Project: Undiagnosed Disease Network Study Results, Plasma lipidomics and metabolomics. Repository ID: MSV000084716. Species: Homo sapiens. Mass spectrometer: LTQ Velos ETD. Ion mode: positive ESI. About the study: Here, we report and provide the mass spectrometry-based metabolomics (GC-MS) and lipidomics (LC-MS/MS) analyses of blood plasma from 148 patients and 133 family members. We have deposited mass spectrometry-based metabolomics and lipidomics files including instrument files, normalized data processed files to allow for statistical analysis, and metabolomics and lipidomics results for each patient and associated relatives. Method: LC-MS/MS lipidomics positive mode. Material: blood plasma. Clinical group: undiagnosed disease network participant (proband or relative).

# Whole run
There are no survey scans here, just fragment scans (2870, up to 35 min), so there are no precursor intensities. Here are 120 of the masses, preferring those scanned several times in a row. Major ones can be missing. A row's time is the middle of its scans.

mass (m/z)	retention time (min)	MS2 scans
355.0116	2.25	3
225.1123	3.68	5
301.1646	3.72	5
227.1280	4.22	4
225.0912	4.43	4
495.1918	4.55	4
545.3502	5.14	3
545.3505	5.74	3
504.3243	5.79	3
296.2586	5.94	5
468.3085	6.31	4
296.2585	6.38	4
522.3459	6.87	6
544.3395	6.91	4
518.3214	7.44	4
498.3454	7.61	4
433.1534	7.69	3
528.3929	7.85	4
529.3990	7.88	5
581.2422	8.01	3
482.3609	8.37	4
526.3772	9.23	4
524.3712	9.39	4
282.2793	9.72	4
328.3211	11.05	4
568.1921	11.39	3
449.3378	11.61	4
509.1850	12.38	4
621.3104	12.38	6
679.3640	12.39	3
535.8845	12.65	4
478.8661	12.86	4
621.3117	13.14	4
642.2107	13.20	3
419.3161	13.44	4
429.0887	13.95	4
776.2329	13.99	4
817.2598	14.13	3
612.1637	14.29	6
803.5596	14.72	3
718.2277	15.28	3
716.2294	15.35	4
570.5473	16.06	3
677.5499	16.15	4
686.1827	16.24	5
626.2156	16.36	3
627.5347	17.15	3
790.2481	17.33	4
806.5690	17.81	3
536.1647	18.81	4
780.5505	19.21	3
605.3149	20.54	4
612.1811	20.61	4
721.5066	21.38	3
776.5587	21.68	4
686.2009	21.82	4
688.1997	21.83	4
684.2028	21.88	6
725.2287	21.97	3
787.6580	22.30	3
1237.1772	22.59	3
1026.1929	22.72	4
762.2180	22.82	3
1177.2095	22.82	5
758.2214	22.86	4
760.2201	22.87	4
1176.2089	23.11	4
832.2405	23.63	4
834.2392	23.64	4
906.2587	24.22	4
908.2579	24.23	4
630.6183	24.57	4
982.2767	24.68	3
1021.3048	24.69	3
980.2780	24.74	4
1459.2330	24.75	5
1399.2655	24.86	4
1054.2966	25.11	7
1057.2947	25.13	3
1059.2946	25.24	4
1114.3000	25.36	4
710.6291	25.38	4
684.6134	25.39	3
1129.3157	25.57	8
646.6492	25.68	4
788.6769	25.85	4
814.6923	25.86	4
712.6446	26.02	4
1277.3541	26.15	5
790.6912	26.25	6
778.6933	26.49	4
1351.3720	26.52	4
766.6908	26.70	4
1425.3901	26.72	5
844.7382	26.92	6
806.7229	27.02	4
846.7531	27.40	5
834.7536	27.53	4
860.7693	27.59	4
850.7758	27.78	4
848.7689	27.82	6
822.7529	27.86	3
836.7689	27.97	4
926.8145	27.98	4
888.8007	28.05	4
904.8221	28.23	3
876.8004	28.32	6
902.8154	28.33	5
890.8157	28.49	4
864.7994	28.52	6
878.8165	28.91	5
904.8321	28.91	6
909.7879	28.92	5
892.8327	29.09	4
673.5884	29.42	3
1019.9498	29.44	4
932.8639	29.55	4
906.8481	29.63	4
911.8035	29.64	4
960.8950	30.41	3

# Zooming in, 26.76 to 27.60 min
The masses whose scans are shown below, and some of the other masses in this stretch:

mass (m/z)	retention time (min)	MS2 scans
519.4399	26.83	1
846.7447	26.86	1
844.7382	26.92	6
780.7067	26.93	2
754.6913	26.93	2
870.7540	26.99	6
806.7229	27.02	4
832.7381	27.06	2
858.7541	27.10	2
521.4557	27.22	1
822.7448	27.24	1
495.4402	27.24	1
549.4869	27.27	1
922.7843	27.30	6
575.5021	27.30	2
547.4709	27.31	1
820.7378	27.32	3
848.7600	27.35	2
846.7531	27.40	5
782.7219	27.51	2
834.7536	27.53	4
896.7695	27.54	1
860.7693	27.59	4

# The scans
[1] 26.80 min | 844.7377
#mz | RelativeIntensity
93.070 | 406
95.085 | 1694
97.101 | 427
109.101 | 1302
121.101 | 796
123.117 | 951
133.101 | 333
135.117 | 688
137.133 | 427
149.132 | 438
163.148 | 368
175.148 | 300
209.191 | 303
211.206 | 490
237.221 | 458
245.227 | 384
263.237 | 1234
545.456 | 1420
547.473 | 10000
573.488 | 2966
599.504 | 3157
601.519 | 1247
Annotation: [M+NH4]+ of TG 50:4, C53H94O6 (rule-based lipid annotation).
Peaks: m/z 93.070 C7H9+ | m/z 95.085 C7H11+ | m/z 97.101 C7H13+ | m/z 109.101 C8H13+ | m/z 121.101 C9H13+ | m/z 123.117 C9H15+ | m/z 135.117 C10H15+ | m/z 137.133 C10H17+ | m/z 149.132 C11H17+ | m/z 211.206 C14H27O+ | m/z 237.221 C16H29O+ | m/z 263.237 C18H31O+ | m/z 545.456 C35H61O4+ | m/z 547.473 C35H63O4+ | m/z 573.488 C37H65O4+ | m/z 599.504 C39H67O4+ | m/z 601.519 C39H69O4+

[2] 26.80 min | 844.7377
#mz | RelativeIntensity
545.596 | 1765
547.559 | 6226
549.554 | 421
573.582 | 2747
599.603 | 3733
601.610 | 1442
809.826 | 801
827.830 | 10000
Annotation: The ion is C53H98NO6+. A better scan would help confirm this.

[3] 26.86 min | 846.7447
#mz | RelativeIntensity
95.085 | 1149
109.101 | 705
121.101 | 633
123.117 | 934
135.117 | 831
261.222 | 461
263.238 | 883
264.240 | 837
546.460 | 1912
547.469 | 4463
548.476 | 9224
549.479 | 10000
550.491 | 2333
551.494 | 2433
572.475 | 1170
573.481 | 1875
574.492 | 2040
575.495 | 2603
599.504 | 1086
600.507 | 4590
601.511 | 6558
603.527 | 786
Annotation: The ion is C53H98NO6+. What was isolated is the M+2 isotope of that ion.

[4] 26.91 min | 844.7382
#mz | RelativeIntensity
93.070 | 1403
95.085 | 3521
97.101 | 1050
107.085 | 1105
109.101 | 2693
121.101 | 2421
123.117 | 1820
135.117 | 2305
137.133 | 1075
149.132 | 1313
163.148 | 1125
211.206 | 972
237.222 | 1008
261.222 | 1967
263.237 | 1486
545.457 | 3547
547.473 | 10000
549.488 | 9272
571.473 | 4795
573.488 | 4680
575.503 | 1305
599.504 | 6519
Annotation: Level 3: TG 50:4 | C53H94O6 | [M+NH4]+. Only the total of carbons and double bonds is known.
Peaks: m/z 93.070 C7H9+ | m/z 95.085 C7H11+ | m/z 97.101 C7H13+ | m/z 107.085 C8H11+ | m/z 109.101 C8H13+ | m/z 121.101 C9H13+ | m/z 123.117 C9H15+ | m/z 135.117 C10H15+ | m/z 137.133 C10H17+ | m/z 149.132 C11H17+ | m/z 163.148 C12H19+ | m/z 211.206 C14H27O+ | m/z 237.222 C16H29O+ | m/z 261.222 C18H29O+ | m/z 263.237 C18H31O+ | m/z 545.457 C35H61O4+ | m/z 547.473 C35H63O4+ | m/z 549.488 C35H65O4+ | m/z 571.473 C37H63O4+ | m/z 573.488 C37H65O4+ | m/z 575.503 C37H67O4+ | m/z 599.504 C39H67O4+

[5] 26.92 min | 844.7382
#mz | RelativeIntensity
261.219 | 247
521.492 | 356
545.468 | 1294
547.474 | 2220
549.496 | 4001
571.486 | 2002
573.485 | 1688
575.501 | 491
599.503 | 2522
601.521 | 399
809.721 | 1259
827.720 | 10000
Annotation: triacylglycerol; TG 50:4; C53H94O6; [M+NH4]+.
Peaks: m/z 547.474 C35H63O4+ | m/z 599.503 C39H67O4+

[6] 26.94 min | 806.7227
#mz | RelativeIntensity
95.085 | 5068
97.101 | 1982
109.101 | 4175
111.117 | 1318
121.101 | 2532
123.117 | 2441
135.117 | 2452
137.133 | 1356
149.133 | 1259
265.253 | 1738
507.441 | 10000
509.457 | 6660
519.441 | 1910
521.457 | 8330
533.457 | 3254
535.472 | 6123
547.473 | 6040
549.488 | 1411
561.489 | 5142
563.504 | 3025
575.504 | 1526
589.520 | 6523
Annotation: triacylglycerol; TG 47:2; C50H92O6; [M+NH4]+.
Peaks: m/z 95.085 C7H11+ | m/z 97.101 C7H13+ | m/z 109.101 C8H13+ | m/z 111.117 C8H15+ | m/z 121.101 C9H13+ | m/z 123.117 C9H15+ | m/z 135.117 C10H15+ | m/z 137.133 C10H17+ | m/z 149.133 C11H17+ | m/z 265.253 C18H33O+ | m/z 507.441 C32H59O4+ | m/z 509.457 C32H61O4+ | m/z 519.441 C33H59O4+ | m/z 521.457 C33H61O4+ | m/z 533.457 C34H61O4+ | m/z 535.472 C34H63O4+ | m/z 547.473 C35H63O4+ | m/z 549.488 C35H65O4+ | m/z 561.489 C36H65O4+ | m/z 563.504 C36H67O4+ | m/z 575.504 C37H67O4+ | m/z 589.520 C38H69O4+

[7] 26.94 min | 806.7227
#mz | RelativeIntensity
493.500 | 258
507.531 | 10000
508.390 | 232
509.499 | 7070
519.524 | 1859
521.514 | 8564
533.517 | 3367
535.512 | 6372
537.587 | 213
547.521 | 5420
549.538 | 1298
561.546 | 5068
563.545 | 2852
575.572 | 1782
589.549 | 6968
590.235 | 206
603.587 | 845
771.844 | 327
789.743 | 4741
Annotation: The ion is C50H96NO6+. A better scan would help confirm this.

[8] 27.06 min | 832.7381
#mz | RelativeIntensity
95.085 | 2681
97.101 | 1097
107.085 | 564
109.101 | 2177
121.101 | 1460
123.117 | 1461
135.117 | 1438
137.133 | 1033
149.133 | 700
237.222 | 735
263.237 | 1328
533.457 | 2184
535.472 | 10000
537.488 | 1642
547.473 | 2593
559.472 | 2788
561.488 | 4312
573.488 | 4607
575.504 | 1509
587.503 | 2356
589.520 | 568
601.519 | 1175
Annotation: triacylglycerol; TG 49:3; C52H94O6; [M+NH4]+.
Peaks: m/z 95.085 C7H11+ | m/z 97.101 C7H13+ | m/z 107.085 C8H11+ | m/z 109.101 C8H13+ | m/z 121.101 C9H13+ | m/z 123.117 C9H15+ | m/z 135.117 C10H15+ | m/z 137.133 C10H17+ | m/z 149.133 C11H17+ | m/z 237.222 C16H29O+ | m/z 263.237 C18H31O+ | m/z 533.457 C34H61O4+ | m/z 535.472 C34H63O4+ | m/z 537.488 C34H65O4+ | m/z 547.473 C35H63O4+ | m/z 559.472 C36H63O4+ | m/z 561.488 C36H65O4+ | m/z 573.488 C37H65O4+ | m/z 575.504 C37H67O4+ | m/z 587.503 C38H67O4+ | m/z 589.520 C38H69O4+ | m/z 601.519 C39H69O4+

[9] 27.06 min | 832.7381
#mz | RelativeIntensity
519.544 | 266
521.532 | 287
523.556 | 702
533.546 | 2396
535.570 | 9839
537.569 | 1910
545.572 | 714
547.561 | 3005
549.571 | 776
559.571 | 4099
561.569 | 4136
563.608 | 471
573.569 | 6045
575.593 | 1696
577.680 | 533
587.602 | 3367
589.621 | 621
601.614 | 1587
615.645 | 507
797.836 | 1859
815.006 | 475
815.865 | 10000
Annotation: Best ion formula, uncertain: C52H98NO6+.

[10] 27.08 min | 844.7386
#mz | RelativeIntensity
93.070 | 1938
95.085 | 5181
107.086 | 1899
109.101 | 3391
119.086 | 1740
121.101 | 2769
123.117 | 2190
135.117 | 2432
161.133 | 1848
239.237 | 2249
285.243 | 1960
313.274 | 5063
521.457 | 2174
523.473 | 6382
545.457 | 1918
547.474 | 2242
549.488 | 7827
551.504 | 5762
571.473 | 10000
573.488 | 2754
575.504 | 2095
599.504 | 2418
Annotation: triacylglycerol; TG 50:4; C53H94O6; [M+NH4]+. Only the total of carbons and double bonds is known.
Peaks: m/z 93.070 C7H9+ | m/z 95.085 C7H11+ | m/z 107.086 C8H11+ | m/z 109.101 C8H13+ | m/z 119.086 C9H11+ | m/z 121.101 C9H13+ | m/z 123.117 C9H15+ | m/z 135.117 C10H15+ | m/z 161.133 C12H17+ | m/z 239.237 C16H31O+ | m/z 285.243 C17H33O3+ | m/z 313.274 C19H37O3+ | m/z 521.457 C33H61O4+ | m/z 523.473 C33H63O4+ | m/z 545.457 C35H61O4+ | m/z 547.474 C35H63O4+ | m/z 549.488 C35H65O4+ | m/z 551.504 C35H67O4+ | m/z 571.473 C37H63O4+ | m/z 573.488 C37H65O4+ | m/z 575.504 C37H67O4+ | m/z 599.504 C39H67O4+

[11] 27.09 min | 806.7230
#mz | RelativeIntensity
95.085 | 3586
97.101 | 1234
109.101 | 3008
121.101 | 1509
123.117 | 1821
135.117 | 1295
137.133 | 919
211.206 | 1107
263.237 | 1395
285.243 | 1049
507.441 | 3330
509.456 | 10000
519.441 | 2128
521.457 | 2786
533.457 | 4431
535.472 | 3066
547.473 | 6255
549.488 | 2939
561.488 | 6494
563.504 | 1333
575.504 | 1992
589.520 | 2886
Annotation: [M+NH4]+ of TG 47:2, C50H92O6 (rule-based lipid annotation). Sum composition; the individual chains are not resolved.
Peaks: m/z 95.085 C7H11+ | m/z 97.101 C7H13+ | m/z 109.101 C8H13+ | m/z 121.101 C9H13+ | m/z 123.117 C9H15+ | m/z 135.117 C10H15+ | m/z 137.133 C10H17+ | m/z 211.206 C14H27O+ | m/z 263.237 C18H31O+ | m/z 285.243 C17H33O3+ | m/z 507.441 C32H59O4+ | m/z 509.456 C32H61O4+ | m/z 519.441 C33H59O4+ | m/z 521.457 C33H61O4+ | m/z 533.457 C34H61O4+ | m/z 535.472 C34H63O4+ | m/z 547.473 C35H63O4+ | m/z 549.488 C35H65O4+ | m/z 561.488 C36H65O4+ | m/z 563.504 C36H67O4+ | m/z 575.504 C37H67O4+ | m/z 589.520 C38H69O4+

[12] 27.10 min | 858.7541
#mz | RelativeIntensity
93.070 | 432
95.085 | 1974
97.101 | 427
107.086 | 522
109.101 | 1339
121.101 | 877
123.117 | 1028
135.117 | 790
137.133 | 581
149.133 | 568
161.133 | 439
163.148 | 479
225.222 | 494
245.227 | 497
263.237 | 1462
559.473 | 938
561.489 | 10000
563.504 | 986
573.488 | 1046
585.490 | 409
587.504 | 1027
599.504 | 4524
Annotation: Level 3: TG 51:4 | C54H96O6 | [M+NH4]+. Sum composition; the individual chains are not resolved.
Peaks: m/z 93.070 C7H9+ | m/z 95.085 C7H11+ | m/z 97.101 C7H13+ | m/z 107.086 C8H11+ | m/z 109.101 C8H13+ | m/z 121.101 C9H13+ | m/z 123.117 C9H15+ | m/z 135.117 C10H15+ | m/z 137.133 C10H17+ | m/z 149.133 C11H17+ | m/z 161.133 C12H17+ | m/z 163.148 C12H19+ | m/z 225.222 C15H29O+ | m/z 245.227 C18H29+ | m/z 263.237 C18H31O+ | m/z 559.473 C36H63O4+ | m/z 561.489 C36H65O4+ | m/z 563.504 C36H67O4+ | m/z 573.488 C37H65O4+ | m/z 585.490 C38H65O4+ | m/z 587.504 C38H67O4+ | m/z 599.504 C39H67O4+

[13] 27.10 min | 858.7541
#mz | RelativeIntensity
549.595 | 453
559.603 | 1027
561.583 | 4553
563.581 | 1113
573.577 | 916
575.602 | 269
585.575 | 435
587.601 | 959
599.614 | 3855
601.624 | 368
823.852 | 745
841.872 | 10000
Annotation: Best ion formula, uncertain: C54H100NO6+.

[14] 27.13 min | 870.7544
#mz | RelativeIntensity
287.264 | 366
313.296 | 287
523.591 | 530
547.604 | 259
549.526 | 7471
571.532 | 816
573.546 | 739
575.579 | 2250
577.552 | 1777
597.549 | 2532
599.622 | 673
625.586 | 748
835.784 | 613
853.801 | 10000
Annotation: Best ion formula, uncertain: C55H100NO6+. Class: Glycerolipids.
Peaks: m/z 549.526 C36H69O3+ | m/z 573.546 C35H73O5+ | m/z 575.579 C39H75O2+ | m/z 597.549 C40H71NO2+•

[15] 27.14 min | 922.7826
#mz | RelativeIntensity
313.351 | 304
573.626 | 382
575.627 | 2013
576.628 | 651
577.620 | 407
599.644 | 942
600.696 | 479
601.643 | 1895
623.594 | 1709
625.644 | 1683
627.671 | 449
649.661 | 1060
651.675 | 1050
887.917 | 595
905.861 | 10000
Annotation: The ion is C59H104NO6+. A better scan would help confirm this. Some main peaks are unassigned, so the spectrum may be mixed.

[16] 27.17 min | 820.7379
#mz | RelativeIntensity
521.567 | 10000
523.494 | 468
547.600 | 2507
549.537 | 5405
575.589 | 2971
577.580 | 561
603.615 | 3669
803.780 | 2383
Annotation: Best ion formula, uncertain: C51H98NO6+. A better scan would help confirm this.

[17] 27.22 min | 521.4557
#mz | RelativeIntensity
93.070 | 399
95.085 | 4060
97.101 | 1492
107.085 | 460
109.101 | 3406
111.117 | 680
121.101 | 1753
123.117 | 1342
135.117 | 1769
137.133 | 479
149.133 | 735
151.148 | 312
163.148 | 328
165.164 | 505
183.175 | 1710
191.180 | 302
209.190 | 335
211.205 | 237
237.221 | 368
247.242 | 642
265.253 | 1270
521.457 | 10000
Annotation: The ion is C33H61O4+. Class: Glycerolipids.
Peaks: m/z 93.070 C7H9+ | m/z 95.085 C7H11+ | m/z 97.101 C7H13+ | m/z 107.085 C8H11+ | m/z 109.101 C8H13+ | m/z 111.117 C8H15+ | m/z 121.101 C9H13+ | m/z 123.117 C9H15+ | m/z 135.117 C10H15+ | m/z 137.133 C10H17+ | m/z 149.133 C11H17+ | m/z 151.148 C11H19+ | m/z 163.148 C12H19+ | m/z 165.164 C12H21+ | m/z 183.175 C12H23O+ | m/z 191.180 C14H23+ | m/z 209.190 C14H25O+ | m/z 211.205 C14H27O+ | m/z 237.221 C16H29O+ | m/z 247.242 C18H31+ | m/z 265.253 C18H33O+ | m/z 521.457 C33H61O4+ precursor

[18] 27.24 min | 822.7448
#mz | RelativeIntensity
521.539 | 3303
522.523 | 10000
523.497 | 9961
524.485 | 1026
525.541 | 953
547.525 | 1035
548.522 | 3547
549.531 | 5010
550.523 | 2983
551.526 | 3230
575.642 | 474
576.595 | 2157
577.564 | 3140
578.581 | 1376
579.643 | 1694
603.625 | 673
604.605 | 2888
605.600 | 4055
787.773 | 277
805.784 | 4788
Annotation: Best ion formula, uncertain: C51H98NO6+. What was isolated is the M+2 isotope of that ion.

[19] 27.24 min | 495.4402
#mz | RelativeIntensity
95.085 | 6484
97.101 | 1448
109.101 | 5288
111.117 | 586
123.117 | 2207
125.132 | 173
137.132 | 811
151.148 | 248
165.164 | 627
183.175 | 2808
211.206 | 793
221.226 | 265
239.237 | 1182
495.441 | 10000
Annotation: The ion is C31H59O4+. Class: Glycerolipids.
Peaks: m/z 95.085 C7H11+ | m/z 97.101 C7H13+ | m/z 109.101 C8H13+ | m/z 111.117 C8H15+ | m/z 123.117 C9H15+ | m/z 137.132 C10H17+ | m/z 165.164 C12H21+ | m/z 183.175 C12H23O+ | m/z 211.206 C14H27O+ | m/z 221.226 C16H29+ | m/z 239.237 C16H31O+ | m/z 495.441 C31H59O4+ precursor

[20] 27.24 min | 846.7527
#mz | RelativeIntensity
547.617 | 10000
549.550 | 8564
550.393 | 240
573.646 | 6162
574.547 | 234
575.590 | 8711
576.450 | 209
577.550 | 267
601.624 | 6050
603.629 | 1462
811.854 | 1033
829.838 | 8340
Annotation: Best ion formula, uncertain: C53H100NO6+. A better scan would help confirm this.

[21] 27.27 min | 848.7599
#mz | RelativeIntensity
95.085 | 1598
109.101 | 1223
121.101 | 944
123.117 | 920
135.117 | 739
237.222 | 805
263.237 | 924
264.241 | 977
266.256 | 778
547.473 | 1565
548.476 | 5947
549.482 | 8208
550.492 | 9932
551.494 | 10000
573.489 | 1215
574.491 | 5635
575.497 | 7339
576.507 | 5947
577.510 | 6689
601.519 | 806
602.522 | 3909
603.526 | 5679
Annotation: The ion is C53H100NO6+. What was isolated is the M+2 isotope of that ion.

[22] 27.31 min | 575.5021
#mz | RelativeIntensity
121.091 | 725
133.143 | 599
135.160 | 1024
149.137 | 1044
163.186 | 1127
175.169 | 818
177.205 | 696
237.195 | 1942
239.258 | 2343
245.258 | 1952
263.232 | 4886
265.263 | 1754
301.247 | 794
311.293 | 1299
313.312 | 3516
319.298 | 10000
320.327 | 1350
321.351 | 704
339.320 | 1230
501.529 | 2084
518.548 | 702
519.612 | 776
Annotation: Best ion formula, uncertain: C37H67O4+.

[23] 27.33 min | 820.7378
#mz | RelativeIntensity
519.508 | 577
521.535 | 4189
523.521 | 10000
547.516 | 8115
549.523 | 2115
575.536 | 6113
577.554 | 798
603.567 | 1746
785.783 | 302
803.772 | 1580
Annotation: The ion is C51H98NO6+. A better scan would help confirm this.

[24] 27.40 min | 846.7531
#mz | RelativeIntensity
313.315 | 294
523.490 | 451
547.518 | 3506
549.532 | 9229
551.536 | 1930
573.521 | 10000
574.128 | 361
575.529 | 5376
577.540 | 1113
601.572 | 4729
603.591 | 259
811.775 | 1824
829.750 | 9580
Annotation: Best ion formula, uncertain: C53H100NO6+.
Peaks: m/z 573.521 C38H69O3+ | m/z 575.529 C37H69NO3+• | m/z 829.750 C53H99NO5+•

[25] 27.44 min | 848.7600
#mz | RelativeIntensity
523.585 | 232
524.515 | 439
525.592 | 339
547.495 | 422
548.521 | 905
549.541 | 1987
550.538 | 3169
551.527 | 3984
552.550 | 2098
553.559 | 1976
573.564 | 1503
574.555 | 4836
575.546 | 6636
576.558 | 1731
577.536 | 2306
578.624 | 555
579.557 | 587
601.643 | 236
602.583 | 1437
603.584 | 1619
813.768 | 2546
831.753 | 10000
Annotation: The ion is C53H100NO6+. What was isolated is the M+2 isotope of that ion.

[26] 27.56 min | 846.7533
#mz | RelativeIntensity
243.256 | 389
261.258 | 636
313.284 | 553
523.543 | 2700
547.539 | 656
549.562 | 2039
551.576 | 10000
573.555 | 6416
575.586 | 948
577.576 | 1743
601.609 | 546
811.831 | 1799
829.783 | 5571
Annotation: Best ion formula, uncertain: C53H100NO6+.

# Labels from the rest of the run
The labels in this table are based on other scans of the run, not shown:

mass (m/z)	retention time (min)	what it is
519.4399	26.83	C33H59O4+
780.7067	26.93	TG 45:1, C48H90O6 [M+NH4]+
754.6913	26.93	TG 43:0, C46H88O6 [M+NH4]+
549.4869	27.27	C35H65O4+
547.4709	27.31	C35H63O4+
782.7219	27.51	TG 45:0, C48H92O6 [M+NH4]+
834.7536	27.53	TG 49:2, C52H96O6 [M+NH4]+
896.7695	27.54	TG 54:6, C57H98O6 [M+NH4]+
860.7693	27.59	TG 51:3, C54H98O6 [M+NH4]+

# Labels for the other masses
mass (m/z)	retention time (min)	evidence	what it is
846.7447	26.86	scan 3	perhaps an isotope peak of C53H98NO6+
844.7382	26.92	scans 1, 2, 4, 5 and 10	TG 50:4, C53H94O6 [M+NH4]+
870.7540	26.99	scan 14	tentatively C55H100NO6+
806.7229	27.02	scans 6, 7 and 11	TG 47:2, C50H92O6 [M+NH4]+
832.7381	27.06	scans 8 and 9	TG 49:3, C52H94O6 [M+NH4]+
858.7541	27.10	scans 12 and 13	TG 51:4, C54H96O6 [M+NH4]+
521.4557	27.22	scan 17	C33H61O4+
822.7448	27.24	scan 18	perhaps an isotope peak of C51H98NO6+
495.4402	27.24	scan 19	C31H59O4+
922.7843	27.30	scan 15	probably C59H104NO6+ (the spectrum may be mixed)
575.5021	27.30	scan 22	tentatively C37H67O4+
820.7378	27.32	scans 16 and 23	tentatively C51H98NO6+
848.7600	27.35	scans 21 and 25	perhaps an isotope peak of C53H100NO6+
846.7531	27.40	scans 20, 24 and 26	tentatively C53H100NO6+